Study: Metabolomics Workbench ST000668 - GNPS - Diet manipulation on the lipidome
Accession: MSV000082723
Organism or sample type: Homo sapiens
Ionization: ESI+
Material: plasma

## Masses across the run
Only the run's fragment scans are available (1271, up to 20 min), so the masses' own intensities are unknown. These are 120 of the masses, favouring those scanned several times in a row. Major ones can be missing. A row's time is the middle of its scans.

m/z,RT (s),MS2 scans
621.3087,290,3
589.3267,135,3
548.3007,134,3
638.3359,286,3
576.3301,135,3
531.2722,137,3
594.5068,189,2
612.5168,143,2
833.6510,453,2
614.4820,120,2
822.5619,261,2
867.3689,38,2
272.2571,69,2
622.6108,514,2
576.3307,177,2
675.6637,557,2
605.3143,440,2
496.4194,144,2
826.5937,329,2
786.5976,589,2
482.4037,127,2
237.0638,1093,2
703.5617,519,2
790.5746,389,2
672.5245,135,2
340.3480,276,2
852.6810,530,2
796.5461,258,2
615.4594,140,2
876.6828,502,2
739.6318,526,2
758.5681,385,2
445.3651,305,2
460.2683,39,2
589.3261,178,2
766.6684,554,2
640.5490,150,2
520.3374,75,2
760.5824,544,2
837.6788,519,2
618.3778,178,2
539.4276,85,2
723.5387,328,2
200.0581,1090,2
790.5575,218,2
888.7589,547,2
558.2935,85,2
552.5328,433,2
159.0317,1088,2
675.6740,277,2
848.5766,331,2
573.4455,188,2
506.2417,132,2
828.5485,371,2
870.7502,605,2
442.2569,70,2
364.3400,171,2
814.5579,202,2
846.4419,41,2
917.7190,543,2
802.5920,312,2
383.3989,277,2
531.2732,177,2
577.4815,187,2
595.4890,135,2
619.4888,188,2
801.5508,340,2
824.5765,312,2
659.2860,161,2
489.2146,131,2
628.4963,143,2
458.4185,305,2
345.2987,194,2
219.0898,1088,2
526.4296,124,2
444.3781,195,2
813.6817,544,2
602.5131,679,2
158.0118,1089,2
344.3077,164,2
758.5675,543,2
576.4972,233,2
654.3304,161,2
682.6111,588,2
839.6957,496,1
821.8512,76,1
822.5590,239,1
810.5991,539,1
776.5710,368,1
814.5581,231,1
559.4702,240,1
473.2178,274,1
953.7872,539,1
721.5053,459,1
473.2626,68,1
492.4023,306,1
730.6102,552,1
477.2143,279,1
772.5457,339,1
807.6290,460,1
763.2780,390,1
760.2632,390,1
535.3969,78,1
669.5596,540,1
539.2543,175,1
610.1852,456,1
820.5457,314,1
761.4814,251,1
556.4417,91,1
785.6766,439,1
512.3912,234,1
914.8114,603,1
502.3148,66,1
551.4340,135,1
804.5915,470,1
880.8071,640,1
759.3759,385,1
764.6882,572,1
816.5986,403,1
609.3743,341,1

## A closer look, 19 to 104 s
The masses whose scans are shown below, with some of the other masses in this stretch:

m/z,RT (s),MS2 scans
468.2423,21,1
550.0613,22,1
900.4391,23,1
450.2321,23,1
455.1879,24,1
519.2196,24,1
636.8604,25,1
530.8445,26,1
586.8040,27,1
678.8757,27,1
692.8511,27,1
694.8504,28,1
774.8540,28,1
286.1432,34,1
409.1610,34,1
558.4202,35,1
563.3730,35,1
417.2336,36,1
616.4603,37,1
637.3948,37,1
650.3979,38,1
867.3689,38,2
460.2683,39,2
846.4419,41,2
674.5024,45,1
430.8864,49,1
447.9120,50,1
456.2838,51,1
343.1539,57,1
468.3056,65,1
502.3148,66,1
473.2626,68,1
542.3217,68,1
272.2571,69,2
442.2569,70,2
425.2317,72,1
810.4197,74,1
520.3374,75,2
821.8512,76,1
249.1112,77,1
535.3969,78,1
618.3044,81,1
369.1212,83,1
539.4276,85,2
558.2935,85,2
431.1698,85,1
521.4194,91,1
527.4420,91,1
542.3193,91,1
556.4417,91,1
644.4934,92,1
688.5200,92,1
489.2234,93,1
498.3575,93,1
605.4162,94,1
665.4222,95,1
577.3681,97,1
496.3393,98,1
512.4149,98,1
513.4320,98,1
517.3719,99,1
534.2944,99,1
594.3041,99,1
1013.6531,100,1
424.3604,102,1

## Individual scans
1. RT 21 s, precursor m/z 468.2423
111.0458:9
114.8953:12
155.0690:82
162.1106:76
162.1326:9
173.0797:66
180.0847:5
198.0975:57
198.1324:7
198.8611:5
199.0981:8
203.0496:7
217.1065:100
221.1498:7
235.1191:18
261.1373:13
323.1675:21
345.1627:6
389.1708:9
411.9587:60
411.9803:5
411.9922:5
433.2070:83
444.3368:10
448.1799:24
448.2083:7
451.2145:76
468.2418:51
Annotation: The ion is C20H38NO11+. (p = 0.92). Class: Carboxylic acids and derivatives.
Assigned peaks:
m/z 155.0690 C8H11O3+
m/z 173.0797 C8H13O4+
m/z 198.0975 C6H16NO6+
m/z 217.1065 C10H17O5+
m/z 235.1191 C13H17NO3+•
m/z 323.1675 C14H27O8+
m/z 433.2070 C20H33O10+ (H2O + NH3 lost)
m/z 451.2145 C20H35O11+ (NH3 lost)
m/z 468.2418 C20H38NO11+ precursor

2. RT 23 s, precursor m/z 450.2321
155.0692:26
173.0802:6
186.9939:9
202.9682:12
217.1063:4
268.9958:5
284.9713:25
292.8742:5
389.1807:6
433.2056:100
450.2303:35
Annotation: Likely 1,4,7,14,17,20-hexaoxacyclohexacosane-8,13,21,26-tetrone, O=C1CCCCC(=O)OCCOCCOC(=O)CCCCC(=O)OCCOCCO1 (C20H32O10, [M+NH4]+). (p = 0.71). Class: Carboxylic acids and derivatives.
Possible structures for C20H32O10 [M+NH4]+ (probability):
1,4,7,14,17,20-hexaoxacyclohexacosane-8,13,21,26-tetrone, O=C1CCCCC(=O)OCCOCCOC(=O)CCCCC(=O)OCCOCCO1: 0.71
something else: 0.29
Assigned peaks:
m/z 155.0692 C8H11O3+
m/z 173.0802 C8H13O4+
m/z 217.1063 C10H17O5+
m/z 389.1807 C18H29O9+ (C2H7NO lost)
m/z 433.2056 C20H33O10+ (NH3 lost)
m/z 450.2303 C20H36NO10+ precursor

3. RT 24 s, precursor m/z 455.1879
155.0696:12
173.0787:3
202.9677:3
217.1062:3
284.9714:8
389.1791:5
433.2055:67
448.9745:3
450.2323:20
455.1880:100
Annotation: Comes out with scan 2, and the two masses fit one molecule, C20H32O10, as [M+NH4]+ there and [M+Na]+ here. The ion is then C20H32NaO10+.

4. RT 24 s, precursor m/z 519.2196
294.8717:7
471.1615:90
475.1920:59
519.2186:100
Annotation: Formula candidates: C27H35O10+, score 0.21. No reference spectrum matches.

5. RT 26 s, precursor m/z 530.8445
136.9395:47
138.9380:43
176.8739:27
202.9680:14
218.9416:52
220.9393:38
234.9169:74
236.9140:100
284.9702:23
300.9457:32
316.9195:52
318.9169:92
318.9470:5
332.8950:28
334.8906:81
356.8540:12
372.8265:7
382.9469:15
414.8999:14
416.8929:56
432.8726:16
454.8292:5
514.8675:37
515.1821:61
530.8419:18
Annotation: Likely inorganic or metal-containing ion. (p = 0.80)

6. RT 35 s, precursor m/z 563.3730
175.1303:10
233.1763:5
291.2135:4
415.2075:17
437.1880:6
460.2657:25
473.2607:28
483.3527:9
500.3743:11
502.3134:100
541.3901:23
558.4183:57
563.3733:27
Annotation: Tentative composition C27H56NaO10+. This ion alone may not settle the call.

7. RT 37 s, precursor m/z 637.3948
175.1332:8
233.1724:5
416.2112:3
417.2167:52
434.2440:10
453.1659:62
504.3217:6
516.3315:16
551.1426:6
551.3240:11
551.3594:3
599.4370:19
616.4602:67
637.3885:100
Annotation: Tentative composition C30H62KO11+. This ion alone may not settle the call. Much of the strong signal is not assigned to this ion.

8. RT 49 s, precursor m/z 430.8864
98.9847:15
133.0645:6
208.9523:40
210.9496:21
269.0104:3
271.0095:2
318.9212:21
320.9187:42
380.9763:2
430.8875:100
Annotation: Likely inorganic or metal-containing ion. (p = 0.80)

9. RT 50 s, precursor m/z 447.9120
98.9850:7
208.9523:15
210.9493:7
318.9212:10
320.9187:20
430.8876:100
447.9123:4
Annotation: Likely inorganic or metal-containing ion. (p = 0.80)

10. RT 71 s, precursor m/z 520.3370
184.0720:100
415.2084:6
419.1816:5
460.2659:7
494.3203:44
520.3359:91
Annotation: C26H51NO7P+; most likely C26H50NO7P as [M+H]+. No structure assigned. (p = 0.93). Class: Glycerophospholipids.
Assigned peaks:
m/z 184.0720 C5H15NO4P+
m/z 494.3203 C24H49NO7P+ (C2H2 lost)
m/z 520.3359 C26H51NO7P+ precursor

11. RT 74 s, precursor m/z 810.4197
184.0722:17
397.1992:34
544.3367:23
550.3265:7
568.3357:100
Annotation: Tentative composition C48H60NO10+. This ion alone may not settle the call. (p = 0.67).
Assigned peaks:
m/z 397.1992 C24H29O5+
m/z 544.3367 C32H48O7+•

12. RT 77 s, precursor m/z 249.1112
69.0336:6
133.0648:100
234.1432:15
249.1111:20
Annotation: Tentative composition C14H17O4+. (p = 0.88).
Assigned peaks:
m/z 69.0336 C4H5O+
m/z 133.0648 C9H9O+
m/z 249.1111 C14H17O4+ precursor

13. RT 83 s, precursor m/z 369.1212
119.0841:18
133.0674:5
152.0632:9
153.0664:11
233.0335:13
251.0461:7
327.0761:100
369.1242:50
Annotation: [M+H]+ of C21H21O4P; a weak lead is diphenyl (4-propan-2-ylphenyl) phosphate, CC(C)c1ccc(OP(=O)(Oc2ccccc2)Oc2ccccc2)cc1 or something close to it. (p = 0.50).
Assigned peaks:
m/z 119.0841 C9H11+
m/z 153.0664 C5H14O3P+
m/z 251.0461 C12H12O4P+
m/z 327.0761 C18H16O4P+ (C3H6 lost)
m/z 369.1242 C21H22O4P+ precursor

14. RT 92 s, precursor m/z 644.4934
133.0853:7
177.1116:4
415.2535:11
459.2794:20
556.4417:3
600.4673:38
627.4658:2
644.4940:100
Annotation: C32H70NO11+; most likely C32H66O11 as [M+NH4]+. No structure assigned. (p = 0.80).
Possible structures for C32H66O11 [M+NH4]+ (probability):
CCCCCCCCCCCCOCCOCCOCCOCCOCCOCCOCCOCCOCCOCCO: 0.49
something else: 0.51
Assigned peaks:
m/z 133.0853 C6H13O3+
m/z 177.1116 C8H17O4+
m/z 415.2535 C18H39O10+
m/z 459.2794 C20H43O11+
m/z 627.4658 C32H67O11+ (NH3 lost)
m/z 644.4940 C32H70NO11+ precursor

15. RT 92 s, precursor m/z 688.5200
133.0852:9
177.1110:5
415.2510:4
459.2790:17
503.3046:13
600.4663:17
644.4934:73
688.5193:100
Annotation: Tentative composition C34H74NO12+. This scan alone may not settle the call.

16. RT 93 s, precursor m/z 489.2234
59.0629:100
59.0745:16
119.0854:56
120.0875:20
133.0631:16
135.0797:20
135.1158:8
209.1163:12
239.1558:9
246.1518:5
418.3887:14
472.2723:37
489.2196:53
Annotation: Low-mass fragments fit 135.1158 C10H15+, 119.0854 C9H11+. No formula scored well. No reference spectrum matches.

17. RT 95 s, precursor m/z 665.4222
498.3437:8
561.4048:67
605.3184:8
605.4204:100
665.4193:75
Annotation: Comes out with scan 14, and the two masses fit one molecule, C32H66O11, as [M+NH4]+ there and [M+K]+ here. The ion is then C32H66KO11+.

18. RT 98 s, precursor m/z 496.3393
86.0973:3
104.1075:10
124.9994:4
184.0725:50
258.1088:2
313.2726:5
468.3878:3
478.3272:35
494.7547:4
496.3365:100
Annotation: LPC 16:0, C24H50NO7P, [M+H]+; lysophosphatidylcholine by its class-specific fragments. The spectrum gives chain length, not branching or attachment site.
Assigned peaks:
m/z 104.1075 C5H14NO+
m/z 124.9994 C2H6O4P+
m/z 184.0725 C5H15NO4P+
m/z 258.1088 C8H21NO6P+
m/z 313.2726 C19H37O3+
m/z 478.3272 C24H49NO6P+ (H2O lost)
m/z 496.3365 C24H51NO7P+ precursor

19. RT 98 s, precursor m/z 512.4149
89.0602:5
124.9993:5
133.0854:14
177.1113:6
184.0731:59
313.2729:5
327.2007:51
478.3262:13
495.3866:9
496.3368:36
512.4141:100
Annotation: Mass differences fit NH3 to 495.3866. Low-mass fragments fit 89.0602 C4H9O2+. No formula scored well. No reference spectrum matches.

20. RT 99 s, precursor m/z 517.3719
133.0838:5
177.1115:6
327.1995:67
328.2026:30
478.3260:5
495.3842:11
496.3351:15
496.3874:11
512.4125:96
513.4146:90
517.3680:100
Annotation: The ion is C26H54NaO8+. This ion alone may not settle the call. Much of the strong signal is not assigned to this ion.

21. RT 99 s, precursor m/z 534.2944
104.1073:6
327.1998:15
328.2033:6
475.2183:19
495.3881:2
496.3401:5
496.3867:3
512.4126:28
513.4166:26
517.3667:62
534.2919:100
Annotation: Comes out with scan 18, and the two masses fit one molecule, C24H50NO7P, as [M+H]+ there and [M+K]+ here. So this ion is probably C24H50KNO7P+.

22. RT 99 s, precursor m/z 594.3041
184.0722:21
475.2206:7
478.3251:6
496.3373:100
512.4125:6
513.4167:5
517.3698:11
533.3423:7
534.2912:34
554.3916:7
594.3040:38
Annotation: Tentative composition C29H49NNaO8S+. (p = 0.50).
Assigned peaks:
m/z 496.3373 C29H47NNaO4+ (H2O4S lost)
m/z 594.3040 C29H49NNaO8S+ precursor

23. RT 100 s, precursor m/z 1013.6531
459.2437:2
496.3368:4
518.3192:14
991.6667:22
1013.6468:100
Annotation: Comes out with scan 18, and the two masses fit one molecule, C24H50NO7P, as [M+H]+ there and [2M+Na]+ here. The ion is then C48H100N2NaO14P2+.

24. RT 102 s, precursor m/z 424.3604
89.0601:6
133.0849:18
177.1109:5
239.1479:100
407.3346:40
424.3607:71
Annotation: [M+NH4]+ of C22H46O6; probably Laureth-5, CCCCCCCCCCCCOCCOCCOCCOCCOCCO or a near isomer. (p = 0.78).
Assigned peaks:
m/z 239.1479 C10H23O6+
m/z 407.3346 C22H47O6+ (NH3 lost)
m/z 424.3607 C22H50NO6+ precursor

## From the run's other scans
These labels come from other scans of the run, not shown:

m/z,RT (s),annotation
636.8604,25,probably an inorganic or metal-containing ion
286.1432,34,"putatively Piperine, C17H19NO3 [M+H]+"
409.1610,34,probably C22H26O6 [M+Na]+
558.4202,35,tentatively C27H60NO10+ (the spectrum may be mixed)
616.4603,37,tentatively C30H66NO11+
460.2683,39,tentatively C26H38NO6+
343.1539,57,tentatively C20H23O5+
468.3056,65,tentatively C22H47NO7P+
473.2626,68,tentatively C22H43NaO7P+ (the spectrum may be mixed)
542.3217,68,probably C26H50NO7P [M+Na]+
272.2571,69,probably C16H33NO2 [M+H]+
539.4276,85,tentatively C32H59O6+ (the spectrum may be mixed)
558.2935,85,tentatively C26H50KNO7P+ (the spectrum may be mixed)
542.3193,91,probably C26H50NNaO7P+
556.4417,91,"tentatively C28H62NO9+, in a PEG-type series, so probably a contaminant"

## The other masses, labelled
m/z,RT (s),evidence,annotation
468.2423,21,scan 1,C20H38NO11+
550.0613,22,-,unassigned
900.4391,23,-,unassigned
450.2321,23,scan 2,"likely 1,4,7,14,17,20-hexaoxacyclohexacosane-8,13,21,26-tetrone, C20H32O10 [M+NH4]+, usually a lab contaminant"
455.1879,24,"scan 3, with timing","probably [M+Na]+ of the molecule that gives 450.2321 (C20H32O10), usually a lab contaminant"
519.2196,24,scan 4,unassigned
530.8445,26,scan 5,probably an inorganic or metal-containing ion
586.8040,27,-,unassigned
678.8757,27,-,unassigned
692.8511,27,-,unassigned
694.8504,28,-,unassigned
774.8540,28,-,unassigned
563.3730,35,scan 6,tentatively C27H56NaO10+
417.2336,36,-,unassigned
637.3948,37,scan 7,tentatively C30H62KO11+ (the spectrum may be mixed)
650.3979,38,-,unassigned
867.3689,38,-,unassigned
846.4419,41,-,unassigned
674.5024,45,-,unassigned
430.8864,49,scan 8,probably an inorganic or metal-containing ion
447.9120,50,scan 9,probably an inorganic or metal-containing ion
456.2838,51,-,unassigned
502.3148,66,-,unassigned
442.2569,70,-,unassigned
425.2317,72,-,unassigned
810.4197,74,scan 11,tentatively C48H60NO10+
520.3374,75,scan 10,probably C26H50NO7P [M+H]+
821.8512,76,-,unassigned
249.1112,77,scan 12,tentatively C14H17O4+
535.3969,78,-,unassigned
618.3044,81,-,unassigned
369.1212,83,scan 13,"tentatively diphenyl (4-propan-2-ylphenyl) phosphate or an isomer, C21H21O4P [M+H]+, usually a lab contaminant"
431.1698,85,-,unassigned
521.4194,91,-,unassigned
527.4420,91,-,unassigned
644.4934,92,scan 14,"probably C32H66O11 [M+NH4]+, in a PEG-type series, so probably a contaminant"
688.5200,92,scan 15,"tentatively C34H74NO12+, in a PEG-type series, so probably a contaminant"
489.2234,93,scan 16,unassigned
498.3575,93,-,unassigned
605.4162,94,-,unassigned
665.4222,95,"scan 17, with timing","probably [M+K]+ of the molecule that gives 644.4934 (C32H66O11), in a PEG-type series, so probably a contaminant"
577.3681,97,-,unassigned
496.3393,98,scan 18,"LPC 16:0, C24H50NO7P [M+H]+"
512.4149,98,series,"likely a PEG-type polymer or detergent, one of a series with steps of C2H4O"
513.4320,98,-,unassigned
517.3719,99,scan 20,probably C26H54NaO8+ (the spectrum may be mixed)
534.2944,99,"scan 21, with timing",probably [M+K]+ of the molecule that gives 496.3393 (LPC 16:0)
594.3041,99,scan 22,tentatively C29H49NNaO8S+
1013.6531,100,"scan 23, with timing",probably [2M+Na]+ of the molecule that gives 496.3393 (LPC 16:0)
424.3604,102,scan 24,"likely Laureth-5 or an isomer, C22H46O6 [M+NH4]+, usually a lab contaminant"

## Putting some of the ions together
- At 23 s, 2 masses probably come from one molecule, likely 1,4,7,14,17,20-hexaoxacyclohexacosane-8,13,21,26-tetrone (C20H32O10), usually a lab contaminant: 450.2321 [M+NH4]+ and 455.1879 [M+Na]+.
- At 92 s, 2 masses probably come from one molecule, C32H66O11, in a PEG-type series, so probably a contaminant: 644.4934 [M+NH4]+ and 665.4222 [M+K]+.
- At 98 s, 3 masses probably come from one molecule, LPC 16:0 (C24H50NO7P): 496.3393 [M+H]+, 534.2944 [M+K]+ and 1013.6531 [2M+Na]+.